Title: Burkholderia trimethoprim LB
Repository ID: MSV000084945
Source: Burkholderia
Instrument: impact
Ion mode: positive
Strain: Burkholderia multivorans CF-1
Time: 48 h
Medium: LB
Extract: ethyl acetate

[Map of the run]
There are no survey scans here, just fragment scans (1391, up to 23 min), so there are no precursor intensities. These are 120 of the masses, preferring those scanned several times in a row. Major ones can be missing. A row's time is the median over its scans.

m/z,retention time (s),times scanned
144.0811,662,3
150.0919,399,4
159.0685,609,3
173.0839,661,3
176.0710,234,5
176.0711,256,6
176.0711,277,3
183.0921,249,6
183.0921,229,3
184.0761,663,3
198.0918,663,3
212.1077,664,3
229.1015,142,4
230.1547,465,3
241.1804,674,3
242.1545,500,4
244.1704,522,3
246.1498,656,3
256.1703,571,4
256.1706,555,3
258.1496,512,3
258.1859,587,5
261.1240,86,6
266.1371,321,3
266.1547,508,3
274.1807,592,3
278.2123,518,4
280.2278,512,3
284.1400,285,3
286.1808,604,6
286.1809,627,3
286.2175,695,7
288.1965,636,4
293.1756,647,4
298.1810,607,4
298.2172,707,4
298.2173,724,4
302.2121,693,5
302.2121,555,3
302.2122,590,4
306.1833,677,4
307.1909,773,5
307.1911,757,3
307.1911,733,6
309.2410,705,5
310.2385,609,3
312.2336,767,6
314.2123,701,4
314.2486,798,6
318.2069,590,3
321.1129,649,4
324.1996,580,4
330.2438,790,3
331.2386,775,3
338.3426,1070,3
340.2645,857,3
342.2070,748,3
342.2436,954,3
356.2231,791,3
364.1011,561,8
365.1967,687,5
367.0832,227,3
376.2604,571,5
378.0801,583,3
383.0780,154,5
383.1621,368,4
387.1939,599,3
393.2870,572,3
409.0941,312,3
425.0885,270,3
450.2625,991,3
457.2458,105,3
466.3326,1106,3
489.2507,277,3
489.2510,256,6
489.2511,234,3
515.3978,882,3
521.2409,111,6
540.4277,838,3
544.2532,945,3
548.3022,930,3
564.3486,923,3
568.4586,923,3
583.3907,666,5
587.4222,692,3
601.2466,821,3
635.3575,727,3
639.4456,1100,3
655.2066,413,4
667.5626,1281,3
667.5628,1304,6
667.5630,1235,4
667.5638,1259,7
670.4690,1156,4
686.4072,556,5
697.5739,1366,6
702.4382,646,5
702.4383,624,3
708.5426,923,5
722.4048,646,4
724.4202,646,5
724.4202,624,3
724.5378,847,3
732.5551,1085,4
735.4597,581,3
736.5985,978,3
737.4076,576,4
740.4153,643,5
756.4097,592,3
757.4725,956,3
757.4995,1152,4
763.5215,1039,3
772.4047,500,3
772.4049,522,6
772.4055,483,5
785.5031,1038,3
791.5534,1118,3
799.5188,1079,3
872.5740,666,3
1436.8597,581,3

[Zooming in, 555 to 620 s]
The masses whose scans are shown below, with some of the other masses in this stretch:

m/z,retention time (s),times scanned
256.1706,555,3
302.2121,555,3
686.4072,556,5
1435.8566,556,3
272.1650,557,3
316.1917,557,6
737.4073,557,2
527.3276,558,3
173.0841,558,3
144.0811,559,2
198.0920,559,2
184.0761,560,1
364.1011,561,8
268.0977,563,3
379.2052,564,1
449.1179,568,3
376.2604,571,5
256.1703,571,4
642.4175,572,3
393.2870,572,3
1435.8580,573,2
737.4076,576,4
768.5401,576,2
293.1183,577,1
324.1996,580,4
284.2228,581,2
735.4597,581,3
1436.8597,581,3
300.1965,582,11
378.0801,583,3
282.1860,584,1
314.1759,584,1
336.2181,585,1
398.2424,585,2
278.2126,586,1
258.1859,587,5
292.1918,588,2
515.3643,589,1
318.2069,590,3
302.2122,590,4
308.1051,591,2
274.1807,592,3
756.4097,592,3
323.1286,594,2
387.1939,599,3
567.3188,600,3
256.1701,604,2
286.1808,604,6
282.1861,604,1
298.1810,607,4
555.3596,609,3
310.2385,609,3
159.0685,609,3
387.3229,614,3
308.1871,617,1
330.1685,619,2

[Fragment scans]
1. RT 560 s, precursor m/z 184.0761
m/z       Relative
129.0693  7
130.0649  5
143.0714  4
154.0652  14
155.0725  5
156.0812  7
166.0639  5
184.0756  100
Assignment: Tentatively Phenoxazine, c1ccc2c(c1)Nc1ccccc1O2 or a related isomer (C12H9NO, [M+H]+).
Possible structures for C12H9NO [M+H]+ (probability): Phenoxazine, c1ccc2c(c1)Nc1ccccc1O2 0.47; something else 0.53

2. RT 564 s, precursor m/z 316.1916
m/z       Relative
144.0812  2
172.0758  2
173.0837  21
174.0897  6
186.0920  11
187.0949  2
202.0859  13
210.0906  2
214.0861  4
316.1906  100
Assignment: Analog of HMHQ (CCCCCCCc1nc2ccccc2c(O)c1C); mass difference +58.0055, +C2H2O2. Likely C19H25NO3, observed as [M+H]+. The link is tentative.

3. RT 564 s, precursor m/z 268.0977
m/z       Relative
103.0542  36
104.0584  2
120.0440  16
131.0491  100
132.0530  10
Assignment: Fragment formulas: 131.0491 C9H7O+, 120.0440 C7H6NO+, 103.0542 C8H7+. C16H14NO3+; most likely C16H13NO3 as [M+H]+. No structure assigned. Class: Cinnamic acids and derivatives.
Possible structures for C16H13NO3 [M+H]+ (probability): 2-[[(E)-3-phenylprop-2-enoyl]amino]benzoic acid, O=C(C=Cc1ccccc1)Nc1ccccc1C(=O)O 0.22; something else 0.78

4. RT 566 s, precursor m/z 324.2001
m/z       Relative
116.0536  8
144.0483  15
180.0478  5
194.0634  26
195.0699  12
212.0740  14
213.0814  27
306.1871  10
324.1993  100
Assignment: Assigned product ions: 212.0740 C10H14NO2S+, 194.0634 C10H12NOS+, 180.0478 C9H10NOS+, 144.0483 C6H10NOS+, 116.0536 C5H10NS+. Best ion formula, uncertain: C18H30NO2S+.

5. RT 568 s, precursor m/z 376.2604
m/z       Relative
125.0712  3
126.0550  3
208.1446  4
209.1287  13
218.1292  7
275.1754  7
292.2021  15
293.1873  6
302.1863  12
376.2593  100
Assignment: Fragments: 302.1863 C17H24N3O2+, 292.2021 C16H26N3O2+, 275.1754 C16H23N2O2+, 209.1287 C11H17N2O2+. Composition C21H34N3O3+; not identified further. Class: Benzene and substituted derivatives.

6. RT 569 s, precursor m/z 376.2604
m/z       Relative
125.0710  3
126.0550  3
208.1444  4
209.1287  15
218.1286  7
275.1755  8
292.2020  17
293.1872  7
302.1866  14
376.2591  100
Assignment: Assigned product ions: 302.1866 C17H24N3O2+, 292.2020 C16H26N3O2+, 275.1755 C16H23N2O2+, 209.1287 C11H17N2O2+. Composition C21H34N3O3+; not identified further. Class: Benzene and substituted derivatives.

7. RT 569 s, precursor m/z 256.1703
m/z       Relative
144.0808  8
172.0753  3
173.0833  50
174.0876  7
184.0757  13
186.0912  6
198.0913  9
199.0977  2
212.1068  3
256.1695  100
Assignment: Fragments: 198.0913 C13H12NO+, 186.0912 C12H12NO+, 184.0757 C12H10NO+, 144.0808 C10H10N+. Composition C17H22NO+; not identified further. Class: Quinolines and derivatives.

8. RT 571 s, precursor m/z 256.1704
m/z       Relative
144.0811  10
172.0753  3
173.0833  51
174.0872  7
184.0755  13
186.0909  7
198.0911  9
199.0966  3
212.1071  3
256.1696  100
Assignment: Assigned ions: 198.0911 C13H12NO+, 186.0909 C12H12NO+, 184.0755 C12H10NO+, 144.0811 C10H10N+. Composition C17H22NO+; not identified further. Class: Quinolines and derivatives.

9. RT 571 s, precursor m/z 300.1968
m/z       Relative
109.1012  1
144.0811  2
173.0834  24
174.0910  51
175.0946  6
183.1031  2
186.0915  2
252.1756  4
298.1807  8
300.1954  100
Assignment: C19H26NO2+; most likely C19H25NO2 as [M+H]+. No structure assigned. Class: Quinolines and derivatives.
Possible structures for C19H25NO2 [M+H]+ (probability): CCCCCCC=CCc1c(C)c(O)c2ccccc2[n+]1[O-] 0.15; 2-[(E)-1-hydroxynon-2-enyl]-3-methyl-1H-quinolin-4-one, CCCCCCC=CC(O)c1[nH]c2ccccc2c(=O)c1C 0.06; CCCCCCC1OC1Cc1[nH]c2ccccc2c(=O)c1C (in silico) 0.03; CCCCCCCC(=O)Cc1[nH]c2ccccc2c(=O)c1C (in silico) 0.03; something else 0.73

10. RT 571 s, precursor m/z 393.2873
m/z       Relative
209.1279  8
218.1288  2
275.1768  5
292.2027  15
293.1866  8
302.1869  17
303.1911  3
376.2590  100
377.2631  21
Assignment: C21H37N4O3+; most likely C21H33N3O3 as [M+NH4]+. No structure assigned. Class: Benzene and substituted derivatives.
Possible structures for C21H33N3O3 [M+NH4]+ (probability): CC(C)(C)C(=O)Nc1cc(NC(=O)C(C)(C)C)cc(NC(=O)C(C)(C)C)c1 0.52; N-[3,5-bis(2-methylbutanoylamino)phenyl]-2-methylbutanamide, CCC(C)C(=O)Nc1cc(NC(=O)C(C)CC)cc(NC(=O)C(C)CC)c1 0.05; something else 0.43

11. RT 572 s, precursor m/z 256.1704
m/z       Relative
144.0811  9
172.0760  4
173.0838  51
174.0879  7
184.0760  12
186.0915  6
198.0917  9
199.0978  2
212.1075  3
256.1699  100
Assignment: Composition C17H22NO+; not identified further. Class: Quinolines and derivatives.

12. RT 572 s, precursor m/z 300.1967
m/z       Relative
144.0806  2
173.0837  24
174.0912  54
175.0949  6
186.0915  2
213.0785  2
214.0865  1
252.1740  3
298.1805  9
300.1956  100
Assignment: Level 3: related to the [M+H]+ ion of HMNQ, CCCCCCCCCc1nc2ccccc2c(O)c1C, with +O -H2 (+13.9793 Da). Formula C19H25NO2, [M+H]+. The link is tentative.

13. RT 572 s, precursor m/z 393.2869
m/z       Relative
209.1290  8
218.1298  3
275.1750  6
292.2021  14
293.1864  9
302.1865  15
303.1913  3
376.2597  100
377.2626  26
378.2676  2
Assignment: C21H37N4O3+; most likely C21H33N3O3 as [M+NH4]+. No structure assigned. Class: Benzene and substituted derivatives.
Possible structures for C21H33N3O3 [M+NH4]+ (probability): CC(C)(C)C(=O)Nc1cc(NC(=O)C(C)(C)C)cc(NC(=O)C(C)(C)C)c1 0.52; N-[3,5-bis(2-methylbutanoylamino)phenyl]-2-methylbutanamide, CCC(C)C(=O)Nc1cc(NC(=O)C(C)CC)cc(NC(=O)C(C)CC)c1 0.05; something else 0.43

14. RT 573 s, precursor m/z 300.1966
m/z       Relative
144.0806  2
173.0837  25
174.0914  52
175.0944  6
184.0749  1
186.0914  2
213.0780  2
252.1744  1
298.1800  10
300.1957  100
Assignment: Assigned ions: 186.0914 C12H12NO+, 174.0914 C11H12NO+, 144.0806 C10H10N+. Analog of HMNQ (CCCCCCCCCc1nc2ccccc2c(O)c1C); mass difference +13.9793, +O -H2. Ion C19H26NO2+, neutral C19H25NO2. The formula is firmer than the structure.

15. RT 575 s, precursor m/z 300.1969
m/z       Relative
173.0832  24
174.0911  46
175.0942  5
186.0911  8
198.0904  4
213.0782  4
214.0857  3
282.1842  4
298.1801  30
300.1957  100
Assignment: Assigned ions: 214.0857 C13H12NO2+, 186.0911 C12H12NO+, 174.0911 C11H12NO+. Level 3: related to the [M+H]+ ion of HMNQ, CCCCCCCCCc1nc2ccccc2c(O)c1C, with +O -H2 (+13.9793 Da). Ion C19H26NO2+, neutral C19H25NO2. Suggests CH2 oxidized to a carbonyl. Treat the relationship as a lead only.

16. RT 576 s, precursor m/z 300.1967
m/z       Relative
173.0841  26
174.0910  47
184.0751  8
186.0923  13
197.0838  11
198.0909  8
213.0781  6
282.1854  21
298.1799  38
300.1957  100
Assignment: C19H26NO2+; most likely C19H25NO2 as [M+H]+. No structure assigned. Class: Quinolines and derivatives.
Possible structures for C19H25NO2 [M+H]+ (probability): CCCCCCC=CCc1c(C)c(O)c2ccccc2[n+]1[O-] 0.15; 2-[(E)-1-hydroxynon-2-enyl]-3-methyl-1H-quinolin-4-one, CCCCCCC=CC(O)c1[nH]c2ccccc2c(=O)c1C 0.06; CCCCCCC1OC1Cc1[nH]c2ccccc2c(=O)c1C (in silico) 0.03; CCCCCCCC(=O)Cc1[nH]c2ccccc2c(=O)c1C (in silico) 0.03; something else 0.73

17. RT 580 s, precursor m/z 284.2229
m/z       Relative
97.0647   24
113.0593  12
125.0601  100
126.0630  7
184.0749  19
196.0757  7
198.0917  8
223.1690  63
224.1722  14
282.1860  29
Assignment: Best ion formula, uncertain: C16H30NO3+.

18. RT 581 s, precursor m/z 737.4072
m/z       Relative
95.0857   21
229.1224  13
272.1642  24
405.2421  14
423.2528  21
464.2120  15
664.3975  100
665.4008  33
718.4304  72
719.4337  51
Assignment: Small ions: 95.0857 C7H11+.

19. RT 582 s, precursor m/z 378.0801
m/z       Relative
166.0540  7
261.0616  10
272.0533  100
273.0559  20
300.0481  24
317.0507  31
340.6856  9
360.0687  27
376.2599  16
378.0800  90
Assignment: Neutral losses: H2O to 360.0687.

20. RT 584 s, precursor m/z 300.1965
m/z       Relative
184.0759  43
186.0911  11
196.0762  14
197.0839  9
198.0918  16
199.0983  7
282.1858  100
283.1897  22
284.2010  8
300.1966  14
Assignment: Assigned ions: 282.1858 C19H24NO+, 198.0918 C13H12NO+, 186.0911 C12H12NO+, 184.0759 C12H10NO+. Best formula C19H25NO2 as [M+H]+; not identified further.

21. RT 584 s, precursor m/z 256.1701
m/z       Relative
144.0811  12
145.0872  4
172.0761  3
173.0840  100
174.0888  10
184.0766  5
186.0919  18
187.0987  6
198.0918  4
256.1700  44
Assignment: Composition C17H22NO+; not identified further. Class: Quinolines and derivatives.

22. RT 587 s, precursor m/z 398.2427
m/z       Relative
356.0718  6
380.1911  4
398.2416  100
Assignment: Composition C21H33N3NaO3+; not identified further. This ion alone may not settle the call.

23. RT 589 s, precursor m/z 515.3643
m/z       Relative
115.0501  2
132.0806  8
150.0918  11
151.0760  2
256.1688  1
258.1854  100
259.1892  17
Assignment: Best ion formula, uncertain: C34H47N2O2+. A better scan would help confirm this.

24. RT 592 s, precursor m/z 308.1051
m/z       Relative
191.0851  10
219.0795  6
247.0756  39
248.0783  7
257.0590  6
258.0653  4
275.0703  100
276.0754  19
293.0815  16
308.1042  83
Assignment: Candidate ion formulas, none certain: C15H19NO4P+, score 0.67. The first would be C15H18NO4P as [M+H]+.

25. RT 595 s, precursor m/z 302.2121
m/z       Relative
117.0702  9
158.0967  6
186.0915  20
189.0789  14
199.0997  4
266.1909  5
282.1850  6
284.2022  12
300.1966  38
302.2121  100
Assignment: C19H28NO2+; most likely C19H27NO2 as [M+H]+. No structure assigned. Class: Quinolines and derivatives.
Possible structures for C19H27NO2 [M+H]+ (probability): 1-hydroxy-3-methyl-2-nonylquinolin-4-one, CCCCCCCCCc1c(C)c(=O)c2ccccc2n1O (in silico) 0.06; 1-hydroxy-2-methyl-3-nonylquinolin-4-one, CCCCCCCCCc1c(C)n(O)c2ccccc2c1=O 0.05; something else 0.89

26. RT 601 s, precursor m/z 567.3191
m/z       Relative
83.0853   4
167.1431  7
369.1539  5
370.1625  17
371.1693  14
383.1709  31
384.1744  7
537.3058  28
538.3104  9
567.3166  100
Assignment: Small ions: 167.1431 C11H19O+, 83.0853 C6H11+.

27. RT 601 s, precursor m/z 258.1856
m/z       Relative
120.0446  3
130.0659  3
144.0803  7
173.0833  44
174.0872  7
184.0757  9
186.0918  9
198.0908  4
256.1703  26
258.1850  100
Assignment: [M+H]+ of C17H23NO, probably HMHQ, CCCCCCCc1[nH]c2ccccc2c(=O)c1C. Class: Quinolines and derivatives.
Possible structures for C17H23NO [M+H]+ (probability): HMHQ, CCCCCCCc1[nH]c2ccccc2c(=O)c1C 0.80; something else 0.20

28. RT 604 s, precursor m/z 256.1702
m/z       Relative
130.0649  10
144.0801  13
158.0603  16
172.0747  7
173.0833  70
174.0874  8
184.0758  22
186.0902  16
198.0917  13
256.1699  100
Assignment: Candidate ion formulas, none certain: C17H22NO+, score 0.92. The first would be C17H21NO as [M+H]+. Assuming C17H22NO+: assigned ions: 198.0917 C13H12NO+, 184.0758 C12H10NO+, 158.0603 C10H8NO+, 144.0801 C10H10N+, 130.0649 C9H8N+.

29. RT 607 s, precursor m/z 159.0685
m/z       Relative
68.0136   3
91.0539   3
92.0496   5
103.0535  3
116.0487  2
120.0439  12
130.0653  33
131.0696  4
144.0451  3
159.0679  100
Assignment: Small ions: 130.0653 C9H8N+, 92.0496 C6H6N+, 91.0539 C7H7+. Commonly read as 130.0653 (indole methylene), though other structures fit.

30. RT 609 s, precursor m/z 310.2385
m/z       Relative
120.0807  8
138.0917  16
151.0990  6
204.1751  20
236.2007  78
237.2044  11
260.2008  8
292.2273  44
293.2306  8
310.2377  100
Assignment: Fragment formulas: 292.2273 C18H30NO2+, 236.2007 C15H26NO+. Composition C18H32NO3+; not identified further.

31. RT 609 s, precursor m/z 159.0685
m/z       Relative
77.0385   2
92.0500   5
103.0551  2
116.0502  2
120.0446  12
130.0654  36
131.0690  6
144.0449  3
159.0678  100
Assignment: Small ions: 130.0654 C9H8N+, 92.0500 C6H6N+. Commonly read as 130.0654 (indole methylene), though other structures fit.

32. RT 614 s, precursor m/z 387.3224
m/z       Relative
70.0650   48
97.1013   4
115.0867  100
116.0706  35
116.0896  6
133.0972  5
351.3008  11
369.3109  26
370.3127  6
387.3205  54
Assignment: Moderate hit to 3-hydroxyhexadecanoyl ornithine, CCCCCCCCCCCCCC(O)CC(=O)NC(CCCN)C(=O)O; C21H42N2O4 as [M+H]+. The formula is firmer than the structure. Ambiguous: (3-hydroxypentadecanoyl)lysine fits too.

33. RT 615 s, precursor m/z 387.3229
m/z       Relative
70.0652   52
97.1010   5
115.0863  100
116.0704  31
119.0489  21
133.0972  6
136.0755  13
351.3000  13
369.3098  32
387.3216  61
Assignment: Tentatively 3-hydroxyhexadecanoyl ornithine, CCCCCCCCCCCCCC(O)CC(=O)NC(CCCN)C(=O)O or a related isomer (C21H42N2O4, [M+H]+). Class: Carboxylic acids and derivatives.

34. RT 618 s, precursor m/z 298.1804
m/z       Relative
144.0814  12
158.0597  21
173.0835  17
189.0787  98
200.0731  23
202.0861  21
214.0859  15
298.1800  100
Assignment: Best ion formula, uncertain: C19H24NO2+. This ion alone may not settle the call.

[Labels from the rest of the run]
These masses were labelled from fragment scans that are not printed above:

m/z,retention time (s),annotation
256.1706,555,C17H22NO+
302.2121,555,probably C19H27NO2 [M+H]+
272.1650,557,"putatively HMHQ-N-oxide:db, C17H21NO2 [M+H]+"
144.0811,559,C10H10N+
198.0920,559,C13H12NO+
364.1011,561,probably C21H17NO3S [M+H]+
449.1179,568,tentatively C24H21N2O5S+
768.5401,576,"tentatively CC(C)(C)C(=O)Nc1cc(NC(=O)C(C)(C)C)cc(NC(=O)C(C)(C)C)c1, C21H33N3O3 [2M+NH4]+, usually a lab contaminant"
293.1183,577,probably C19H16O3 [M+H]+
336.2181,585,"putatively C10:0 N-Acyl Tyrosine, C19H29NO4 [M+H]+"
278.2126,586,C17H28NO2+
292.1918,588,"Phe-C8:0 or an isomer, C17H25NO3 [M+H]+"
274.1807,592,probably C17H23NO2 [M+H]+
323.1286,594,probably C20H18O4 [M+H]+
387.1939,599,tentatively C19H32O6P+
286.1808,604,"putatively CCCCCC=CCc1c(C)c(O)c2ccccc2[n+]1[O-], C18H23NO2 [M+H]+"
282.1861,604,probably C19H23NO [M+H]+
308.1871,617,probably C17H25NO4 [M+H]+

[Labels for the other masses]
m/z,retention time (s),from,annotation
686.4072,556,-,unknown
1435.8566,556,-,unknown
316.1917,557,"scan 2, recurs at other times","probably C19H25NO3 [M+H]+ (perhaps background, or a peak's tail)"
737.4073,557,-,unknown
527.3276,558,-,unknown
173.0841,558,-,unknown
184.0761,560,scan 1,"tentatively Phenoxazine or an isomer, C12H9NO [M+H]+"
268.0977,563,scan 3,probably C16H13NO3 [M+H]+
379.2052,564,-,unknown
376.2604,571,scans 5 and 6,C21H34N3O3+
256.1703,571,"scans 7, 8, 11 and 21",C17H22NO+
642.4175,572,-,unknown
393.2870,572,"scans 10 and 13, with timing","probably [M+NH4]+ of the molecule that gives 768.5401 (C21H33N3O3), usually a lab contaminant"
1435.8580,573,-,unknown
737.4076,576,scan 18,unknown
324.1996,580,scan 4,tentatively C18H30NO2S+
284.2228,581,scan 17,tentatively C16H30NO3+
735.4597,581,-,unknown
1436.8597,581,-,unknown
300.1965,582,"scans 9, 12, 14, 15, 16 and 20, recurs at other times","probably C19H25NO2 [M+H]+ (perhaps background, or a peak's tail)"
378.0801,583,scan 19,unknown
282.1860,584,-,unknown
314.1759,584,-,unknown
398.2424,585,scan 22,probably C21H33N3NaO3+
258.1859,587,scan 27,"likely HMHQ, C17H23NO [M+H]+"
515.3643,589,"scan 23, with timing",probably [2M+H]+ of the molecule that gives 258.1859 (likely HMHQ)
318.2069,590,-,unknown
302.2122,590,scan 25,probably C19H27NO2 [M+H]+
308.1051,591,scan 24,unknown
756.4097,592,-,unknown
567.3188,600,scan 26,unknown
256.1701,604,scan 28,unknown
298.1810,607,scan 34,tentatively C19H24NO2+
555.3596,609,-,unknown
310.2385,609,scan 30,C18H32NO3+
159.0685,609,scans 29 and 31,unknown
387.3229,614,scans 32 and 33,"tentatively 3-hydroxyhexadecanoyl ornithine or an isomer, C21H42N2O4 [M+H]+"
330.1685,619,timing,probably [M+Na]+ of the molecule that gives 308.1871 (C17H25NO4)

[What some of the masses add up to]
- At 576 s, 2 masses probably come from one molecule, tentatively CC(C)(C)C(=O)Nc1cc(NC(=O)C(C)(C)C)cc(NC(=O)C(C)(C)C)c1 (C21H33N3O3), usually a lab contaminant: 768.5401 [2M+NH4]+ and 393.2870 [M+NH4]+.
- At 587 s, 2 masses probably come from one molecule, likely HMHQ (C17H23NO): 258.1859 [M+H]+ and 515.3643 [2M+H]+.
- At 617 s, 2 masses probably come from one molecule, C17H25NO4: 308.1871 [M+H]+ and 330.1685 [M+Na]+.